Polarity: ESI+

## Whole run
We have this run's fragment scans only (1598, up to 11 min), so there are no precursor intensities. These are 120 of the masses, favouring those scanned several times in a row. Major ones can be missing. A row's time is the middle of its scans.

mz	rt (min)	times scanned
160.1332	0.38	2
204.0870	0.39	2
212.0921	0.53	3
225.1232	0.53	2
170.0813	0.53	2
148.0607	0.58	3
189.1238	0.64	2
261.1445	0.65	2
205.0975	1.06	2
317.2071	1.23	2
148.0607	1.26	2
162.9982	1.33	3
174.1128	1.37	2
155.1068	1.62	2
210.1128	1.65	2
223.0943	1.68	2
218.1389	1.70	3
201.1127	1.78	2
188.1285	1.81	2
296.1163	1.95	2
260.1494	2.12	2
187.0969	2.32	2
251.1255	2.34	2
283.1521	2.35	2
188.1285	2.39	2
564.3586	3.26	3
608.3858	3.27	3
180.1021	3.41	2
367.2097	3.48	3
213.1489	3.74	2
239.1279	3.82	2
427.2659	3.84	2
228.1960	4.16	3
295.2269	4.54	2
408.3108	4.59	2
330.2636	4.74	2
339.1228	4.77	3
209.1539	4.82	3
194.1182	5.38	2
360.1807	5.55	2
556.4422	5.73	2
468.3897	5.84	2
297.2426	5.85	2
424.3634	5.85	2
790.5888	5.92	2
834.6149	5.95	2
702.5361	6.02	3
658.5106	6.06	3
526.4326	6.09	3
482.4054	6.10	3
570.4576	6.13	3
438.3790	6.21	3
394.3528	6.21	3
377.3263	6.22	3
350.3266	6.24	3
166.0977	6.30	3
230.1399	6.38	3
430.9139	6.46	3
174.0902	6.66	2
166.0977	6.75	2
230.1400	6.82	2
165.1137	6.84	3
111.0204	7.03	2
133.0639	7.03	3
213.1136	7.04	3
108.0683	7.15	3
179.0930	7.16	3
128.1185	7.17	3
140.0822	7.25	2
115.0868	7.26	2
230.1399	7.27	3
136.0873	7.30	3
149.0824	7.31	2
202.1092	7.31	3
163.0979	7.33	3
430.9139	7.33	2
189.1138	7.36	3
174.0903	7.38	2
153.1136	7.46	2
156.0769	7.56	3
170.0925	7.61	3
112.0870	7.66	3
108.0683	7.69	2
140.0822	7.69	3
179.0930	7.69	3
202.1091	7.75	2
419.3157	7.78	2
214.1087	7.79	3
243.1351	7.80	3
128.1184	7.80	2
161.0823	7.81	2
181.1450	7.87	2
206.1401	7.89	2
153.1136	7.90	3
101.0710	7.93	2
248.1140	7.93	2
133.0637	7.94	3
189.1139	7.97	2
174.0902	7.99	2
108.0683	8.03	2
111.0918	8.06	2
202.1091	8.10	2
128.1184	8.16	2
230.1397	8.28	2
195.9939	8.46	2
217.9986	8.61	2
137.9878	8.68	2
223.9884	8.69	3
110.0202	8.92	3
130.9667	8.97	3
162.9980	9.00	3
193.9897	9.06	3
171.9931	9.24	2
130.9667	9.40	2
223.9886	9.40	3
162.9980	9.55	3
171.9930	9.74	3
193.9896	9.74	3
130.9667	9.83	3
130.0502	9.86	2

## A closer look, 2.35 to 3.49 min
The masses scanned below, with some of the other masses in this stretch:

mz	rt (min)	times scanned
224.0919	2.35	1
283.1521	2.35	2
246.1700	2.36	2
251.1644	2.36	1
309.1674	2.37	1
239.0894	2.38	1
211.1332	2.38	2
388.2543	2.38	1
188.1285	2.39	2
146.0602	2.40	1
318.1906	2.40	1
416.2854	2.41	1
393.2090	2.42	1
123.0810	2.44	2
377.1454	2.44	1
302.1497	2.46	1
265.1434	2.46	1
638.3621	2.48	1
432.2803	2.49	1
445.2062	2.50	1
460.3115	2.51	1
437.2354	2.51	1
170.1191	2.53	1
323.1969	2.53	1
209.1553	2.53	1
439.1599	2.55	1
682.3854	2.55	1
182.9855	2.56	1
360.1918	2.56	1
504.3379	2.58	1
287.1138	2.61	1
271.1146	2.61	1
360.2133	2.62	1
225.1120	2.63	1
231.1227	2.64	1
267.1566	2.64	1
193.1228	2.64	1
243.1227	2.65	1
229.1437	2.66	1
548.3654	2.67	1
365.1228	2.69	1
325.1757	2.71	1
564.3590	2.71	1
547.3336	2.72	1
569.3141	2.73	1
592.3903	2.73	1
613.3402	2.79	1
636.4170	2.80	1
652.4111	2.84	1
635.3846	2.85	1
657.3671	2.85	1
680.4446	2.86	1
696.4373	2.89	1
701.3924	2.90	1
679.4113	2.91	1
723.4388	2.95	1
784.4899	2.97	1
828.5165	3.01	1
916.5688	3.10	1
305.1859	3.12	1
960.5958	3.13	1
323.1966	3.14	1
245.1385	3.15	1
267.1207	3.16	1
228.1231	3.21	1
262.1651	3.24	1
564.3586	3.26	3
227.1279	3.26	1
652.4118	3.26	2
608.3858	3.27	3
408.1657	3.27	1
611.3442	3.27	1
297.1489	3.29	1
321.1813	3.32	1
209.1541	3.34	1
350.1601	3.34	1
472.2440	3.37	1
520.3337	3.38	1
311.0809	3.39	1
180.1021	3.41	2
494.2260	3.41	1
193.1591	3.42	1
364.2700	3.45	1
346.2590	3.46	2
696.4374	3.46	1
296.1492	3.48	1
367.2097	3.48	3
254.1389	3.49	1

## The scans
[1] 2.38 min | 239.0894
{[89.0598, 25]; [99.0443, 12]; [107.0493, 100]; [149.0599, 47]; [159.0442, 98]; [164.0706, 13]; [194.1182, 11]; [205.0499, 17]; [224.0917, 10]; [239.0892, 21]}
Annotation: Ion formula probably C10H16NaO5+. This ion alone may not settle the call.
Assigned peaks:
  89.0598 C4H9O2+ (C6H7NaO3 lost)
  99.0443 C5H7O2+ (C5H9NaO3 lost)
  107.0493 C7H7O+
  149.0599 C9H9O2+
  239.0892 precursor

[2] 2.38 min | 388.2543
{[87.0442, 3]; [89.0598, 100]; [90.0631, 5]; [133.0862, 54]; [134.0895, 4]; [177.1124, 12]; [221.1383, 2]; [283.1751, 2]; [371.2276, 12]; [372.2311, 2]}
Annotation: [M+NH4]+ of C16H34O9: Octaethylene glycol, OCCOCCOCCOCCOCCOCCOCCOCCO. Class: Organooxygen compounds.
Assigned peaks:
  89.0598 C4H9O2+ (*CCOCCO)
  133.0862 C6H13O3+ (*CCOCCOCCO)
  177.1124 C8H17O4+ (*CCOCCOCCOCCO)
  371.2276 C16H35O9+ (NH3 lost)
Chance of each structure for C16H34O9 [M+NH4]+:
  Octaethylene glycol, OCCOCCOCCOCCOCCOCCOCCOCCO: 0.90
  something else: 0.10

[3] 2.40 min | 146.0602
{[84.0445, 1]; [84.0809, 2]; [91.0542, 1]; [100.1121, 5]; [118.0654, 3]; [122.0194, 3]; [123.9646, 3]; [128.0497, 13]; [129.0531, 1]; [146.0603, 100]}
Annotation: The ion is C9H8NO+.

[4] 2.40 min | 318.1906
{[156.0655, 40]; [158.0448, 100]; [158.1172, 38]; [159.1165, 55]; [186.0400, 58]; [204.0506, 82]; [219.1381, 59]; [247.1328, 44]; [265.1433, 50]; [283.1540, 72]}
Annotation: Ion formula probably C15H28NO6+. A better scan would help confirm this.
Assigned peaks:
  156.0655 C7H10NO3+ (C8H18O3 lost)
  158.0448 C6H8NO4+ (C9H20O2 lost)
  158.1172 C8H16NO2+ (C7H12O4 lost)
  159.1165 C12H15+
  204.0506 C7H10NO6+ (C8H18 lost)
  219.1381 C14H19O2+
  247.1328 C15H19O3+
  265.1433 C15H21O4+ (2 H2O + NH3 lost)
  283.1540 C15H23O5+ (H2O + NH3 lost)

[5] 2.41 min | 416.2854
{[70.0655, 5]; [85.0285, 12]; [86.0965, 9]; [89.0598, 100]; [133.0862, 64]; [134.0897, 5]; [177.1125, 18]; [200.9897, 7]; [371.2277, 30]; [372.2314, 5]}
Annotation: Likely formula C18H38O9 ([M+NH4]+, ion C18H42NO9+).
Assigned peaks:
  85.0285 C4H5O2+
  89.0598 C4H9O2+
  133.0862 C6H13O3+
  177.1125 C8H17O4+
  371.2277 C16H35O9+ (C2H7N lost)
Chance of each structure for C18H38O9 [M+NH4]+:
  3,6,9,12,15,18,21,24-octaoxahexacosan-1-ol, CCOCCOCCOCCOCCOCCOCCOCCOCCO: 0.41
  something else: 0.59

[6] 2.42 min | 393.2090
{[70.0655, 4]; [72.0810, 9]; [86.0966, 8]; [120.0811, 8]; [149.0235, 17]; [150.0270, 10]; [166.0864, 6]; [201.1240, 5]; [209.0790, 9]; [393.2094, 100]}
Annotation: Elutes with scan 2, and together they fit one molecule, C16H34O9, as [M+NH4]+ there and [M+Na]+ here. Going by this scan only: By mass alone: 166.0864 C9H12NO2+, 120.0811 C8H10N+, 86.0966 C5H12N+, 72.0810 C4H10N+, 70.0655 C4H8N+. Often a marker: 120.0811 (phenylalanine immonium), 86.0966 (leucine or isoleucine immonium), 70.0655 (proline immonium); isomers are possible. Formula: undetermined. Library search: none.

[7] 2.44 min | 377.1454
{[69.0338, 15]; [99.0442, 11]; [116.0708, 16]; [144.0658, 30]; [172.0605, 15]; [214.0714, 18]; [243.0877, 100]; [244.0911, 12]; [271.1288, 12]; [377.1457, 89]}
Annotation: [M+H]+ of C17H20N4O6; best candidate, uncertain: Riboflavin, Cc1cc2nc3c(=O)[nH]c(=O)nc-3n(CC(O)C(O)C(O)CO)c2cc1C.
Assigned peaks:
  69.0338 C4H5O+
  99.0442 C5H7O2+
  116.0708 C5H10NO2+
  144.0658 C6H10NO3+
  172.0605 C7H10NO4+
  214.0714 C9H12NO5+ (C8H9N3O lost)
  243.0877 C12H11N4O2+ (C5H10O4 lost)
  377.1457 precursor
Chance of each structure for C17H20N4O6 [M+H]+:
  Riboflavin, Cc1cc2nc3c(=O)[nH]c(=O)nc-3n(CC(O)C(O)C(O)CO)c2cc1C: 0.66
  Cc1cccc2c1nc1c(=O)n(C)c(=O)nc-1n2CC(O)C(O)C(O)CO: 0.09
  Cc1cc2nc(-c3nnco3)c(=O)n(CC(O)C(O)C(O)CO)c2cc1C: 0.09
  Cc1cc2nc3[nH]c(=O)n(CC(O)C(O)C(O)CO)c(=O)c3nc2cc1C: 0.07
  something else: 0.09

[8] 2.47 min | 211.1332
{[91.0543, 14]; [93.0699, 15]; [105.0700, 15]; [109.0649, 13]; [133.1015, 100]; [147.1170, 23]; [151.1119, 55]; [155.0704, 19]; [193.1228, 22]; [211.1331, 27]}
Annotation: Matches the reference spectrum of Jasmonic acid. Formula C12H18O3, ion [M+H]+, structure CCC=CCC1C(=O)CCC1CC(=O)O.
Assigned peaks:
  91.0543 C7H7+ (C5H12O3 lost)
  93.0699 C7H9+ (C5H10O3 lost)
  105.0700 C8H9+ (C4H10O3 lost)
  109.0649 C7H9O+ (C5H10O2 lost)
  133.1015 C10H13+ (C2H6O3 lost)
  147.1170 C11H15+ (CH2O2 + H2O lost)
  151.1119 C10H15O+ (*C1CCC(=O)C1CC=CCC)
  155.0704 C8H11O3+ (*CC1C(=O)CCC1CC(=O)O)
  193.1228 C12H17O2+ (H2O lost)
  211.1331 precursor

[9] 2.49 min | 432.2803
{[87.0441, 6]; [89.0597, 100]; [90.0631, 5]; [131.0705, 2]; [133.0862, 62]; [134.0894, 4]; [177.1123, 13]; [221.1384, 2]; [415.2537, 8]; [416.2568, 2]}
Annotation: [M+NH4]+ of C18H38O10, probably Nonaethylene glycol, OCCOCCOCCOCCOCCOCCOCCOCCOCCO. Class: Organooxygen compounds.
Assigned peaks:
  87.0441 C4H7O2+
  89.0597 C4H9O2+ (*CCOCCO)
  133.0862 C6H13O3+ (*CCOCCOCCO)
  177.1123 C8H17O4+ (*CCOCCOCCOCCO)
  415.2537 C18H39O10+ (NH3 lost)
Chance of each structure for C18H38O10 [M+NH4]+:
  Nonaethylene glycol, OCCOCCOCCOCCOCCOCCOCCOCCOCCO: 0.88
  something else: 0.12

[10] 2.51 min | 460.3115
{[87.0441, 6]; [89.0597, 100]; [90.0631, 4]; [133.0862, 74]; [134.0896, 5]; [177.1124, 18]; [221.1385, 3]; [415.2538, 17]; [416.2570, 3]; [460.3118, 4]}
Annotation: [M+NH4]+ of C20H42O10; best candidate, uncertain: PEG-10EO, CCOCCOCCOCCOCCOCCOCCOCCOCCOCCO.
Assigned peaks:
  87.0441 C4H7O2+
  89.0597 C4H9O2+
  133.0862 C6H13O3+
  177.1124 C8H17O4+
  415.2538 C18H39O10+ (C2H7N lost)
  460.3118 precursor
Chance of each structure for C20H42O10 [M+NH4]+:
  PEG-10EO, CCOCCOCCOCCOCCOCCOCCOCCOCCOCCO: 0.55
  something else: 0.45

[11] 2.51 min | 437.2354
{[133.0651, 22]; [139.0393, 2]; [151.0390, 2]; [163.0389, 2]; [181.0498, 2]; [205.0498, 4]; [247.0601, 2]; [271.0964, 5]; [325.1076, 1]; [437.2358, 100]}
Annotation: Elutes with scan 9, and the two masses fit one molecule, C18H38O10, as [M+NH4]+ there and [M+Na]+ here. [M+Na]+ of C18H38O10, probably Nonaethylene glycol, OCCOCCOCCOCCOCCOCCOCCOCCOCCO. This ion alone may not settle the call.
Assigned peaks:
  133.0651 C9H9O+
  139.0393 C7H7O3+
  151.0390 C8H7O3+
  163.0389 C9H7O3+
  181.0498 C9H9O4+
  437.2358 precursor

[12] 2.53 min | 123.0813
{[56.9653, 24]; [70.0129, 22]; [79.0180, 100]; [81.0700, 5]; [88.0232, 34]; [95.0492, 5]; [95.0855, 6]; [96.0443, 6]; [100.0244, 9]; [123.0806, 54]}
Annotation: By mass alone: 95.0855 C7H11+, 79.0180 C5H3O+. Formula: undetermined. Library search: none.

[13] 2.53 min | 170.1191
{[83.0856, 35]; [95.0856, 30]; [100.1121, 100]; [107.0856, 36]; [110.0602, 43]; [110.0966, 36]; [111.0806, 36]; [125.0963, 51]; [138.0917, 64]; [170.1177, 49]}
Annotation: By mass alone: 138.0917 C8H12NO+, 125.0963 C8H13O+, 111.0806 C7H11O+, 110.0966 C7H12N+, 110.0602 C6H8NO+, 107.0856 C8H11+, 100.1121 C6H14N+, 95.0856 C7H11+, 83.0856 C6H11+. Formula: undetermined. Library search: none.

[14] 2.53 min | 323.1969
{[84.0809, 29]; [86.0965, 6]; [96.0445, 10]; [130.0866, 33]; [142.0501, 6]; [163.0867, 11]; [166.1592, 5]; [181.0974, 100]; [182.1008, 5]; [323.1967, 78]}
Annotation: Ion formula probably C17H27N2O4+. This spectrum alone may not be enough to confirm it.
Assigned peaks:
  84.0809 C5H10N+
  86.0965 C5H12N+
  96.0445 C5H6NO+
  130.0866 C6H12NO2+ (C11H15NO2 lost)
  142.0501 C6H8NO3+ (C11H19NO lost)
  163.0867 C9H11N2O+ (C8H16O3 lost)
  166.1592 C11H20N+ (C6H7NO4 lost)
  181.0974 C9H13N2O2+ (C8H14O2 lost)
  323.1967 precursor

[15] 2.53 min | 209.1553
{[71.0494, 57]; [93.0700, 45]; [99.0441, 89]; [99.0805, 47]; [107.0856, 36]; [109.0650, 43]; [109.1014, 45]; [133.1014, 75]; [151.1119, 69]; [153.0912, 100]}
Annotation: By mass alone: 153.0912 C9H13O2+, 151.1119 C10H15O+, 133.1014 C10H13+, 109.1014 C8H13+, 109.0650 C7H9O+, 107.0856 C8H11+, 99.0805 C6H11O+, 99.0441 C5H7O2+, 93.0700 C7H9+, 71.0494 C4H7O+. Formula: undetermined. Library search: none.

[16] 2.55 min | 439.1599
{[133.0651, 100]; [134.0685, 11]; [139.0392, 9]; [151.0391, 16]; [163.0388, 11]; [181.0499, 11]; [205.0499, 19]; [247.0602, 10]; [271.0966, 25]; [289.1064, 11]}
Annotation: Likely formula C21H26O10 ([M+H]+, ion C21H27O10+).
Assigned peaks:
  133.0651 C9H9O+
  139.0392 C7H7O3+
  151.0391 C8H7O3+
  163.0388 C9H7O3+
  181.0499 C9H9O4+
  205.0499 C11H9O4+
  247.0602 C13H11O5+ (C8H16O5 lost)
  271.0966 C16H15O4+ (C5H12O6 lost)
  289.1064 C16H17O5+ (C5H10O5 lost)
Chance of each structure for C21H26O10 [M+H]+:
  OCC1OC(c2c(O)cc(O)c(CC(O)Cc3cccc(O)c3)c2O)C(O)C(O)C1O (in silico): 0.15
  something else: 0.85

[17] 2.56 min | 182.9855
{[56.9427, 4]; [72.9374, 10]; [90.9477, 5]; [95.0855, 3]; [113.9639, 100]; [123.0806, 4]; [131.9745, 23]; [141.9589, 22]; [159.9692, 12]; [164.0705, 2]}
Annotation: Reads as inorganic or metal-containing ion.

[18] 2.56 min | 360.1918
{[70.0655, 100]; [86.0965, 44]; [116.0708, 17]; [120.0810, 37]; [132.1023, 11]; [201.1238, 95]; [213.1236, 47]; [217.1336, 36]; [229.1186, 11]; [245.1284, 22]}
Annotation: [M+H]+ of C19H25N3O4; probably Phe-Pro-Pro, NC(Cc1ccccc1)C(=O)N1CCCC1C(=O)N1CCCC1C(=O)O or a near isomer.
Assigned peaks:
  70.0655 C4H8N+
  86.0965 C5H12N+
  116.0708 C5H10NO2+
  120.0810 C8H10N+
  132.1023 C6H14NO2+
  201.1238 C9H17N2O3+ (C10H9NO lost)
  213.1236 C10H17N2O3+ (C9H9NO lost)
  217.1336 C13H17N2O+ (C6H9NO3 lost)
  229.1186 C10H17N2O4+ (C9H9N lost)
  245.1284 C14H17N2O2+ (C5H9NO2 lost)

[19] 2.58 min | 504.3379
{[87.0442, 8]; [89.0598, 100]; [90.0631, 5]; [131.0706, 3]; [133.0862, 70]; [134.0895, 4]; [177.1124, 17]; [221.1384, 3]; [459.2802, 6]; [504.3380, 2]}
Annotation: [M+NH4]+ of C22H46O11; best candidate, uncertain: CCOCCOCCOCCOCCOCCOCCOCCOCCOCCOCCO.
Assigned peaks:
  87.0442 C4H7O2+
  89.0598 C4H9O2+
  133.0862 C6H13O3+
  177.1124 C8H17O4+
  459.2802 C20H43O11+ (C2H7N lost)
  504.3380 precursor
Chance of each structure for C22H46O11 [M+NH4]+:
  CCOCCOCCOCCOCCOCCOCCOCCOCCOCCOCCO: 0.64
  OCCOCCOCCOCCOCCCCOCCOCCOCCOCCOCCO: 0.03
  something else: 0.33

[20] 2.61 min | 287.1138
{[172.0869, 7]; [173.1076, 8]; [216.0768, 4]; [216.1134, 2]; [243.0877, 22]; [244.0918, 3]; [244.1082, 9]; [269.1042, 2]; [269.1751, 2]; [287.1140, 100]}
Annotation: [M+H]+ of C14H14N4O3, probably 10-(2-hydroxyethyl)-7,8-dimethylbenzo[g]pteridine-2,4-dione, Cc1cc2nc3c(=O)[nH]c(=O)nc-3n(CCO)c2cc1C. Class: Pteridines and derivatives.
Assigned peaks:
  172.0869 C10H10N3+ (C4H5NO3 lost)
  173.1076 C11H13N2+ (C3H2N2O3 lost)
  216.0768 C11H10N3O2+ (C3H5NO lost)
  216.1134 C12H14N3O+ (C2HNO2 lost)
  243.0877 C12H11N4O2+ (C2H4O lost)
  244.1082 C13H14N3O2+ (HNCO lost)
  269.1042 C14H13N4O2+ (H2O lost)
  287.1140 precursor
Chance of each structure for C14H14N4O3 [M+H]+:
  10-(2-hydroxyethyl)-7,8-dimethylbenzo[g]pteridine-2,4-dione, Cc1cc2nc3c(=O)[nH]c(=O)nc-3n(CCO)c2cc1C: 0.71
  something else: 0.29

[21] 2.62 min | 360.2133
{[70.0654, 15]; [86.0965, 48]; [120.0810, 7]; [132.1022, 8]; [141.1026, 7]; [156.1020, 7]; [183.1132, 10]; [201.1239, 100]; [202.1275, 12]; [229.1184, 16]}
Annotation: Likely formula C16H29N3O6 ([M+H]+, ion C16H30N3O6+).
Assigned peaks:
  70.0654 C4H8N+
  86.0965 C5H12N+
  120.0810 C8H10N+
  132.1022 C6H14NO2+
  141.1026 C7H13N2O+
  156.1020 C8H14NO2+
  183.1132 C9H15N2O2+ (C7H15NO4 lost)
  201.1239 C9H17N2O3+ (C7H13NO3 lost)
  229.1184 C10H17N2O4+ (C6H13NO2 lost)
Chance of each structure for C16H29N3O6 [M+H]+:
  Asp-Ile-Ile, CCC(C)C(NC(=O)C(NC(=O)C(N)CC(=O)O)C(C)CC)C(=O)O: 0.11
  Asp-Leu-Ile, CCC(C)C(NC(=O)C(CC(C)C)NC(=O)C(N)CC(=O)O)C(=O)O: 0.08
  Asp-Leu-Leu, CC(C)CC(NC(=O)C(CC(C)C)NC(=O)C(N)CC(=O)O)C(=O)O: 0.07
  Asp-Ile-Leu, CCC(C)C(NC(=O)C(N)CC(=O)O)C(=O)NC(CC(C)C)C(=O)O: 0.07
  something else: 0.67

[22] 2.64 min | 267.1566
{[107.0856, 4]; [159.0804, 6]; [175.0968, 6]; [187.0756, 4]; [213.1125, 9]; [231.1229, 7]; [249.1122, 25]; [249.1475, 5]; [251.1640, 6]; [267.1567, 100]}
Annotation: Ion formula probably C13H24NaO4+. A better scan would help confirm this.

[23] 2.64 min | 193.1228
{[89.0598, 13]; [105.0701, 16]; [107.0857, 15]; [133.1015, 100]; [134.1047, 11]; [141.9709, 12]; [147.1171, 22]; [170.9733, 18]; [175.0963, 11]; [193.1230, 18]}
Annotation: Likely formula C12H16O2 ([M+H]+, ion C12H17O2+).
Assigned peaks:
  105.0701 C8H9+ (C4H8O2 lost)
  107.0857 C8H11+ (C4H6O2 lost)
  133.1015 C10H13+ (C2H4O2 lost)
  147.1171 C11H15+ (CH2O2 lost)
  193.1230 precursor

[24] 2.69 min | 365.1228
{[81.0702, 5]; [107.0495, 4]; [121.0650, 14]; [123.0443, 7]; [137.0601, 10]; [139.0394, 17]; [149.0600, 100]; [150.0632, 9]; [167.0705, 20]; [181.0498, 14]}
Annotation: Ion formula probably C18H21O8+.
Assigned peaks:
  81.0702 C6H9+
  107.0495 C7H7O+
  121.0650 C8H9O+
  123.0443 C7H7O2+
  137.0601 C8H9O2+
  139.0394 C7H7O3+
  149.0600 C9H9O2+
  167.0705 C9H11O3+ (C9H10O5 lost)
  181.0498 C9H9O4+ (C9H12O4 lost)

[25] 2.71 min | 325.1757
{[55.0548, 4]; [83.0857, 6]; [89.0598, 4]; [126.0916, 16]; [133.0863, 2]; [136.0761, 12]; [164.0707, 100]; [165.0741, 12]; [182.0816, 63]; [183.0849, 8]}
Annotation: Likely formula C16H24N2O5 ([M+H]+, ion C16H25N2O5+). A better scan would help confirm this.
Assigned peaks:
  83.0857 C6H11+
  89.0598 C4H9O2+
  126.0916 C7H12NO+ (C9H13NO4 lost)
  136.0761 C8H10NO+ (C8H15NO4 lost)
  164.0707 C9H10NO2+ (C7H15NO3 lost)
  182.0816 C9H12NO3+ (C7H13NO2 lost)

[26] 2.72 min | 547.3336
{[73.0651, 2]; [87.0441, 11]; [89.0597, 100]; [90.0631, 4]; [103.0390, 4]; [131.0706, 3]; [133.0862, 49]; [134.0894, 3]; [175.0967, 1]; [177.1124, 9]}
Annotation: [M+H]+ of C24H50O13, probably dodecaethylene glycol, OCCOCCOCCOCCOCCOCCOCCOCCOCCOCCOCCOCCO.
Assigned peaks:
  87.0441 C4H7O2+
  89.0597 C4H9O2+ (*CCOCCO)
  103.0390 C4H7O3+
  133.0862 C6H13O3+ (*CCOCCOCCO)
  177.1124 C8H17O4+ (*CCOCCOCCOCCO)
Chance of each structure for C24H50O13 [M+H]+:
  dodecaethylene glycol, OCCOCCOCCOCCOCCOCCOCCOCCOCCOCCOCCOCCO: 0.84
  something else: 0.16

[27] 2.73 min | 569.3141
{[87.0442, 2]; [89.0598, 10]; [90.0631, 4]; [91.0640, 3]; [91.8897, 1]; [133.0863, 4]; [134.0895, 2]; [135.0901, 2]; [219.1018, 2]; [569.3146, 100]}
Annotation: Elutes with scan 26, and together they fit one molecule, C24H50O13, as [M+H]+ there and [M+Na]+ here. [M+Na]+ of C24H50O13; best candidate, uncertain: dodecaethylene glycol, OCCOCCOCCOCCOCCOCCOCCOCCOCCOCCOCCOCCO. This ion alone may not settle the call.
Assigned peaks:
  87.0442 C4H7O2+
  89.0598 C4H9O2+
  133.0863 C6H13O3+
  219.1018 C13H15O3+
  569.3146 precursor

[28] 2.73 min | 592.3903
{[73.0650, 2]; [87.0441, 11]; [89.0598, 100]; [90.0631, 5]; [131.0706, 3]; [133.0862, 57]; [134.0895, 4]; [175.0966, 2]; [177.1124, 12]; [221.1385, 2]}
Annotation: Likely formula C26H54O13 ([M+NH4]+, ion C26H58NO13+). Class: Organooxygen compounds.
Assigned peaks:
  87.0441 C4H7O2+
  89.0598 C4H9O2+
  133.0862 C6H13O3+
  177.1124 C8H17O4+
Chance of each structure for C26H54O13 [M+NH4]+:
  CCOCCOCCOCCOCCOCCOCCOCCOCCOCCOCCOCCOCCO: 0.43
  OCCOCCOCCOCCOCCOCCCCOCCOCCOCCOCCOCCOCCO: 0.05
  something else: 0.52

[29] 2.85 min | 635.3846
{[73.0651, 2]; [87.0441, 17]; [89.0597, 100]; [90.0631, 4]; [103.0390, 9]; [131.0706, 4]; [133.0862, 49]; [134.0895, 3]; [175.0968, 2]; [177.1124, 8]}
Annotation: [M+H]+ of C28H58O15, probably HO-PEG14-OH, OCCOCCOCCOCCOCCOCCOCCOCCOCCOCCOCCOCCOCCOCCO. Class: Organooxygen compounds.
Assigned peaks:
  87.0441 C4H7O2+
  89.0597 C4H9O2+ (*CCOCCO)
  103.0390 C4H7O3+
  133.0862 C6H13O3+ (*CCOCCOCCO)
  177.1124 C8H17O4+ (*CCOCCOCCOCCO)
Chance of each structure for C28H58O15 [M+H]+:
  HO-PEG14-OH, OCCOCCOCCOCCOCCOCCOCCOCCOCCOCCOCCOCCOCCOCCO: 0.83
  something else: 0.17

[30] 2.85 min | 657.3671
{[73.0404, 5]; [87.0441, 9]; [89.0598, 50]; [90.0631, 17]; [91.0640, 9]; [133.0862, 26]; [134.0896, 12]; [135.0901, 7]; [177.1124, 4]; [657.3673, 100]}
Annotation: Appears at about the same time as scan 29, and together they fit one molecule, C28H58O15, as [M+H]+ there and [M+Na]+ here. [M+Na]+ of C28H58O15, probably HO-PEG14-OH, OCCOCCOCCOCCOCCOCCOCCOCCOCCOCCOCCOCCOCCOCCO. This ion alone may not settle the call.
Assigned peaks:
  87.0441 C4H7O2+
  89.0598 C4H9O2+ (*CCOCCO)
  133.0862 C6H13O3+ (*CCOCCOCCO)
  177.1124 C8H17O4+ (*CCOCCOCCOCCO)
  657.3673 precursor

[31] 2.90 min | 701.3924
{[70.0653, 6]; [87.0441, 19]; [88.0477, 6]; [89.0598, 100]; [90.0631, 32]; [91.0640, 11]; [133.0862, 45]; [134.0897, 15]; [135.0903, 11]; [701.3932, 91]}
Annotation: [M+Na]+ of C30H62O16, probably HO-PEG15-OH, OCCOCCOCCOCCOCCOCCOCCOCCOCCOCCOCCOCCOCCOCCOCCO. This ion alone may not settle the call.
Assigned peaks:
  87.0441 C4H7O2+
  89.0598 C4H9O2+ (*CCOCCO)
  133.0862 C6H13O3+ (*CCOCCOCCO)
  701.3932 precursor

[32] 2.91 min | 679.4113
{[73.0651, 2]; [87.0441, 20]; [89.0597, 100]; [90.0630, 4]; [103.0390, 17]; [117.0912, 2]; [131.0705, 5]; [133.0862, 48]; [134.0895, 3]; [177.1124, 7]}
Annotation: Elutes with scan 31, and together they fit one molecule, C30H62O16, as [M+Na]+ there and [M+H]+ here. [M+H]+ of C30H62O16, probably HO-PEG15-OH, OCCOCCOCCOCCOCCOCCOCCOCCOCCOCCOCCOCCOCCOCCOCCO.
Assigned peaks:
  87.0441 C4H7O2+
  89.0597 C4H9O2+ (*CCOCCO)
  103.0390 C4H7O3+
  131.0705 C6H11O3+
  133.0862 C6H13O3+ (*CCOCCOCCO)
  177.1124 C8H17O4+ (*CCOCCOCCOCCO)
Chance of each structure for C30H62O16 [M+H]+:
  HO-PEG15-OH, OCCOCCOCCOCCOCCOCCOCCOCCOCCOCCOCCOCCOCCOCCOCCO: 0.86
  something else: 0.14

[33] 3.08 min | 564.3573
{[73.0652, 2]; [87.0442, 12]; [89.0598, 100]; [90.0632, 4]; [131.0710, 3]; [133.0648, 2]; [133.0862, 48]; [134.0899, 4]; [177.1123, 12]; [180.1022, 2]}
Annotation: Tentative: dodecaethylene glycol (C24H50O13, [M+NH4]+), C(COCCO)OCCOCCOCCOCCOCCOCCOCCOCCOCCOCCO, or a close isomer.
Assigned peaks:
  73.0652 C4H9O+
  87.0442 C4H7O2+
  89.0598 C4H9O2+
  131.0710 C6H11O3+
  133.0862 C6H13O3+
  177.1123 C8H17O4+

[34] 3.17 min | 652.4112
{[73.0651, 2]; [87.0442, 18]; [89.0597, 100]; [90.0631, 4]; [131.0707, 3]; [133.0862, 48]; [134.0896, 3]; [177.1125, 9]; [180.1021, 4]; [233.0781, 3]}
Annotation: Tentative: HO-PEG14-OH (C28H58O15, [M+NH4]+), O(CCOCCO)CCOCCOCCOCCOCCOCCOCCOCCOCCOCCOCCOCCO, or a close isomer.
Assigned peaks:
  73.0651 C4H9O+
  87.0442 C4H7O2+
  89.0597 C4H9O2+
  131.0707 C6H11O3+
  133.0862 C6H13O3+
  177.1125 C8H17O4+

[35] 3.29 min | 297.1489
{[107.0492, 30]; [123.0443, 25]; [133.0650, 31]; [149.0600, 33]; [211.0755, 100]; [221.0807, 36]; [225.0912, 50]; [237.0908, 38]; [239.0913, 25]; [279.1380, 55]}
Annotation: The ion is C19H21O3+.
Assigned peaks:
  107.0492 C7H7O+ (C12H14O2 lost)
  123.0443 C7H7O2+ (C12H14O lost)
  133.0650 C9H9O+ (C10H12O2 lost)
  149.0600 C9H9O2+ (C10H12O lost)
  211.0755 C14H11O2+ (C5H10O lost)
  225.0912 C15H13O2+ (C4H8O lost)
  237.0908 C16H13O2+ (C3H8O lost)
  279.1380 C19H19O2+ (H2O lost)

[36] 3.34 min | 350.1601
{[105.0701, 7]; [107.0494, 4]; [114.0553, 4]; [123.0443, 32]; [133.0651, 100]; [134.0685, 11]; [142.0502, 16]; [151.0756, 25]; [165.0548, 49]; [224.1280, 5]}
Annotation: Likely formula C18H20O6 ([M+NH4]+, ion C18H24NO6+).
Assigned peaks:
  105.0701 C8H9+
  123.0443 C7H7O2+
  133.0651 C9H9O+
  151.0756 C9H11O2+ (C9H13NO4 lost)
  165.0548 C9H9O3+ (C9H15NO3 lost)
  224.1280 C12H18NO3+ (C6H6O3 lost)

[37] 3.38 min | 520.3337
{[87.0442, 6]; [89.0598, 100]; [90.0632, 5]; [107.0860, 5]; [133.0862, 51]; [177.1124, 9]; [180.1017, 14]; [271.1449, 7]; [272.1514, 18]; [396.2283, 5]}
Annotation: [M+NH4]+ of C22H46O12. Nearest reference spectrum undecaethylene glycol, OCCOCCOCCOCCOCCOCCOCCOCCOCCOCCOCCO; the fit is partial, so an isomer is as likely.
Assigned peaks:
  87.0442 C4H7O2+
  89.0598 C4H9O2+
  133.0862 C6H13O3+
  177.1124 C8H17O4+

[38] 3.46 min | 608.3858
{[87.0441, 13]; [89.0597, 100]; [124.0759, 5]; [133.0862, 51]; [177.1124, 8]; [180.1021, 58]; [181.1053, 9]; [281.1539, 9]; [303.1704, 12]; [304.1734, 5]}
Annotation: The ion is C26H58NO14+.
Assigned peaks:
  87.0441 C4H7O2+
  89.0597 C4H9O2+
  133.0862 C6H13O3+
  177.1124 C8H17O4+
  180.1021 C10H14NO2+
  281.1539 C19H21O2+

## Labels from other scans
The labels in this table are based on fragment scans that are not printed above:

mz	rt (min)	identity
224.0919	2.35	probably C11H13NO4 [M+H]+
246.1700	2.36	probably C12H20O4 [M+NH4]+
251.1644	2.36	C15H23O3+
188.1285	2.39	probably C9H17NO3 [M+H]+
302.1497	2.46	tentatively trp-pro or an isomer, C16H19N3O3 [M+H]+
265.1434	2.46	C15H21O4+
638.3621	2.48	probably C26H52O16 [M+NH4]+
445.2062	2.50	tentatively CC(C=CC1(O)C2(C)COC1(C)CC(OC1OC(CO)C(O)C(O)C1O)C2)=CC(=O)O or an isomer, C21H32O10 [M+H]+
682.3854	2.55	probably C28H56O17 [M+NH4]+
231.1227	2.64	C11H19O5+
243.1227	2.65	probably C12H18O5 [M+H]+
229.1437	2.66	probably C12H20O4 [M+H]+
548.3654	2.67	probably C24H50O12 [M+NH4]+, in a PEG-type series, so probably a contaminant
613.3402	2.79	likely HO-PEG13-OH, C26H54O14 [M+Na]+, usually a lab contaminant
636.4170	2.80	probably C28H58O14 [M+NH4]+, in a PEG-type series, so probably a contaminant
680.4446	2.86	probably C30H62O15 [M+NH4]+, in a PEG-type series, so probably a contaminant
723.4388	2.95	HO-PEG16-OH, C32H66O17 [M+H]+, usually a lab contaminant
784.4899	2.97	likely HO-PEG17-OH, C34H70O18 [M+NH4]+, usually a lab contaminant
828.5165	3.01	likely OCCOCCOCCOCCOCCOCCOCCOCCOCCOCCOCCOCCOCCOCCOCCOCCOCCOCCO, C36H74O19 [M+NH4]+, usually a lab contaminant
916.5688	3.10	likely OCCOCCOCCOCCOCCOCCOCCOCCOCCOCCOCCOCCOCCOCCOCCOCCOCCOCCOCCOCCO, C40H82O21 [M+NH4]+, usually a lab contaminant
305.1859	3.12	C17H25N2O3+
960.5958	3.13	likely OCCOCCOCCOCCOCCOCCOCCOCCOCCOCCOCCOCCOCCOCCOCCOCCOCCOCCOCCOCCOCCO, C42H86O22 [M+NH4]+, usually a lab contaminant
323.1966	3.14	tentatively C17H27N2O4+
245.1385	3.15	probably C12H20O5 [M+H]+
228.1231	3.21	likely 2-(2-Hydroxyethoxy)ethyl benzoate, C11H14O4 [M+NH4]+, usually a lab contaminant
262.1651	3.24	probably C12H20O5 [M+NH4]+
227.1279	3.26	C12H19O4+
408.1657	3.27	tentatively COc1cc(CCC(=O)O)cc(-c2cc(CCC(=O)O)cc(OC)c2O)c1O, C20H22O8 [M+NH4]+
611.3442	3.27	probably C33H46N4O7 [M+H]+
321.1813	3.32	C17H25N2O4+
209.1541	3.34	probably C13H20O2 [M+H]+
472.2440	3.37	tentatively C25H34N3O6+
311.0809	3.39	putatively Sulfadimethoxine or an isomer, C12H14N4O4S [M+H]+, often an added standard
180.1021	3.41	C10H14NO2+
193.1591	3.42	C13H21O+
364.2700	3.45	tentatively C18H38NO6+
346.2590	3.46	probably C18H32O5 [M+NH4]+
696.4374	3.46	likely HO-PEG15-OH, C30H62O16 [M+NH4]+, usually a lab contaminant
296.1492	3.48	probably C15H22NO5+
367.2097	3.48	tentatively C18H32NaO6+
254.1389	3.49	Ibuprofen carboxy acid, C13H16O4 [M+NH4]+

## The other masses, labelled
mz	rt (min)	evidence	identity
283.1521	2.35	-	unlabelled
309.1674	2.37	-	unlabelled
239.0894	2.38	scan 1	tentatively C10H16NaO5+
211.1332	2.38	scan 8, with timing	putatively Jasmonic acid, C12H18O3 [M+H]+, though it may just be [M+H-H2O]+ of the molecule that gives 246.1700 (C12H20O4)
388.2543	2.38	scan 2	Octaethylene glycol, C16H34O9 [M+NH4]+, usually a lab contaminant
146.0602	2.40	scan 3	probably C9H8NO+
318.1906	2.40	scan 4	tentatively C15H28NO6+
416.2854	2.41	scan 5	probably C18H38O9 [M+NH4]+, in a PEG-type series, so probably a contaminant
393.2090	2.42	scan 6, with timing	probably [M+Na]+ of the molecule that gives 388.2543 (Octaethylene glycol), usually a lab contaminant
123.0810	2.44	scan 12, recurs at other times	unlabelled (perhaps background, or a peak's tail)
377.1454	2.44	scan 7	tentatively Riboflavin, C17H20N4O6 [M+H]+
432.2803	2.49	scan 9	likely Nonaethylene glycol, C18H38O10 [M+NH4]+, usually a lab contaminant
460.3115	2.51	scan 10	tentatively PEG-10EO, C20H42O10 [M+NH4]+, usually a lab contaminant
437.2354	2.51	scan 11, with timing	probably [M+Na]+ of the molecule that gives 432.2803 (likely Nonaethylene glycol), usually a lab contaminant
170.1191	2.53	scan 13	unlabelled
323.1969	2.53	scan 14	tentatively C17H27N2O4+
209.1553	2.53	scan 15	unlabelled
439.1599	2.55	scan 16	probably C21H26O10 [M+H]+
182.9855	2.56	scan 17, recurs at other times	probably an inorganic or metal-containing ion (perhaps background, or a peak's tail)
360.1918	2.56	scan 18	likely Phe-Pro-Pro or an isomer, C19H25N3O4 [M+H]+
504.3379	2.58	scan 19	tentatively CCOCCOCCOCCOCCOCCOCCOCCOCCOCCOCCO, C22H46O11 [M+NH4]+, usually a lab contaminant
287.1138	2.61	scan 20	likely 10-(2-hydroxyethyl)-7,8-dimethylbenzo[g]pteridine-2,4-dione, C14H14N4O3 [M+H]+
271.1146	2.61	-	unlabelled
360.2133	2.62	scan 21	probably C16H29N3O6 [M+H]+
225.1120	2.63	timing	probably [M+H-H2O]+ of the molecule that gives 243.1227 (C12H18O5)
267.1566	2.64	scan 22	tentatively C13H24NaO4+
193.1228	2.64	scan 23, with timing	probably [M+H-2H2O]+ of the molecule that gives 229.1437 (C12H20O4)
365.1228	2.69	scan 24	tentatively C18H21O8+
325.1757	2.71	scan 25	probably C16H24N2O5 [M+H]+
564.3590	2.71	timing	probably [M+NH4]+ of the molecule that gives 547.3336 (likely dodecaethylene glycol), usually a lab contaminant
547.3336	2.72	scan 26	likely dodecaethylene glycol, C24H50O13 [M+H]+, usually a lab contaminant
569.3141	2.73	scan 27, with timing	probably [M+Na]+ of the molecule that gives 547.3336 (likely dodecaethylene glycol), usually a lab contaminant
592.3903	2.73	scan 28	probably C26H54O13 [M+NH4]+, in a PEG-type series, so probably a contaminant
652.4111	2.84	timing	probably [M+NH4]+ of the molecule that gives 635.3846 (likely HO-PEG14-OH), usually a lab contaminant
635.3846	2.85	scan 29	likely HO-PEG14-OH, C28H58O15 [M+H]+, usually a lab contaminant
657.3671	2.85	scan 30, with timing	probably [M+Na]+ of the molecule that gives 635.3846 (likely HO-PEG14-OH), usually a lab contaminant
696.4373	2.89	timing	probably [M+NH4]+ of the molecule that gives 679.4113 (likely HO-PEG15-OH), usually a lab contaminant
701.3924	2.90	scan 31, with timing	probably [M+Na]+ of the molecule that gives 679.4113 (likely HO-PEG15-OH), usually a lab contaminant
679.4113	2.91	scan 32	likely HO-PEG15-OH, C30H62O16 [M+H]+, usually a lab contaminant
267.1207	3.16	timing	probably [M+Na]+ of the molecule that gives 245.1385 (C12H20O5)
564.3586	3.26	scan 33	tentatively dodecaethylene glycol or an isomer, C24H50O13 [M+NH4]+, usually a lab contaminant
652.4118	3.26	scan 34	tentatively HO-PEG14-OH or an isomer, C28H58O15 [M+NH4]+, usually a lab contaminant
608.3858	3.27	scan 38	C26H58NO14+, in a PEG-type series, so probably a contaminant
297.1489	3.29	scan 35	C19H21O3+
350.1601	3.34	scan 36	probably C18H20O6 [M+NH4]+
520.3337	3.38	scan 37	tentatively undecaethylene glycol or an isomer, C22H46O12 [M+NH4]+, usually a lab contaminant
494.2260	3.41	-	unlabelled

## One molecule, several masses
- At 2.38 min, 2 masses probably come from one molecule, Octaethylene glycol (C16H34O9), usually a lab contaminant: 388.2543 [M+NH4]+ and 393.2090 [M+Na]+.
- At 2.49 min, 2 masses probably come from one molecule, likely Nonaethylene glycol (C18H38O10), usually a lab contaminant: 432.2803 [M+NH4]+ and 437.2354 [M+Na]+.
- At 2.65 min, 2 masses probably come from one molecule, C12H18O5: 243.1227 [M+H]+ and 225.1120 [M+H-H2O]+.
- At 2.66 min, 2 masses probably come from one molecule, C12H20O4: 229.1437 [M+H]+ and 193.1228 [M+H-2H2O]+.
- At 2.72 min, 3 masses probably come from one molecule, likely dodecaethylene glycol (C24H50O13), usually a lab contaminant: 547.3336 [M+H]+, 569.3141 [M+Na]+ and 564.3590 [M+NH4]+.
- At 2.85 min, 3 masses probably come from one molecule, likely HO-PEG14-OH (C28H58O15), usually a lab contaminant: 635.3846 [M+H]+, 657.3671 [M+Na]+ and 652.4111 [M+NH4]+.
- At 2.91 min, 3 masses probably come from one molecule, likely HO-PEG15-OH (C30H62O16), usually a lab contaminant: 679.4113 [M+H]+, 701.3924 [M+Na]+ and 696.4373 [M+NH4]+.
- At 3.15 min, 2 masses probably come from one molecule, C12H20O5: 245.1385 [M+H]+ and 267.1207 [M+Na]+.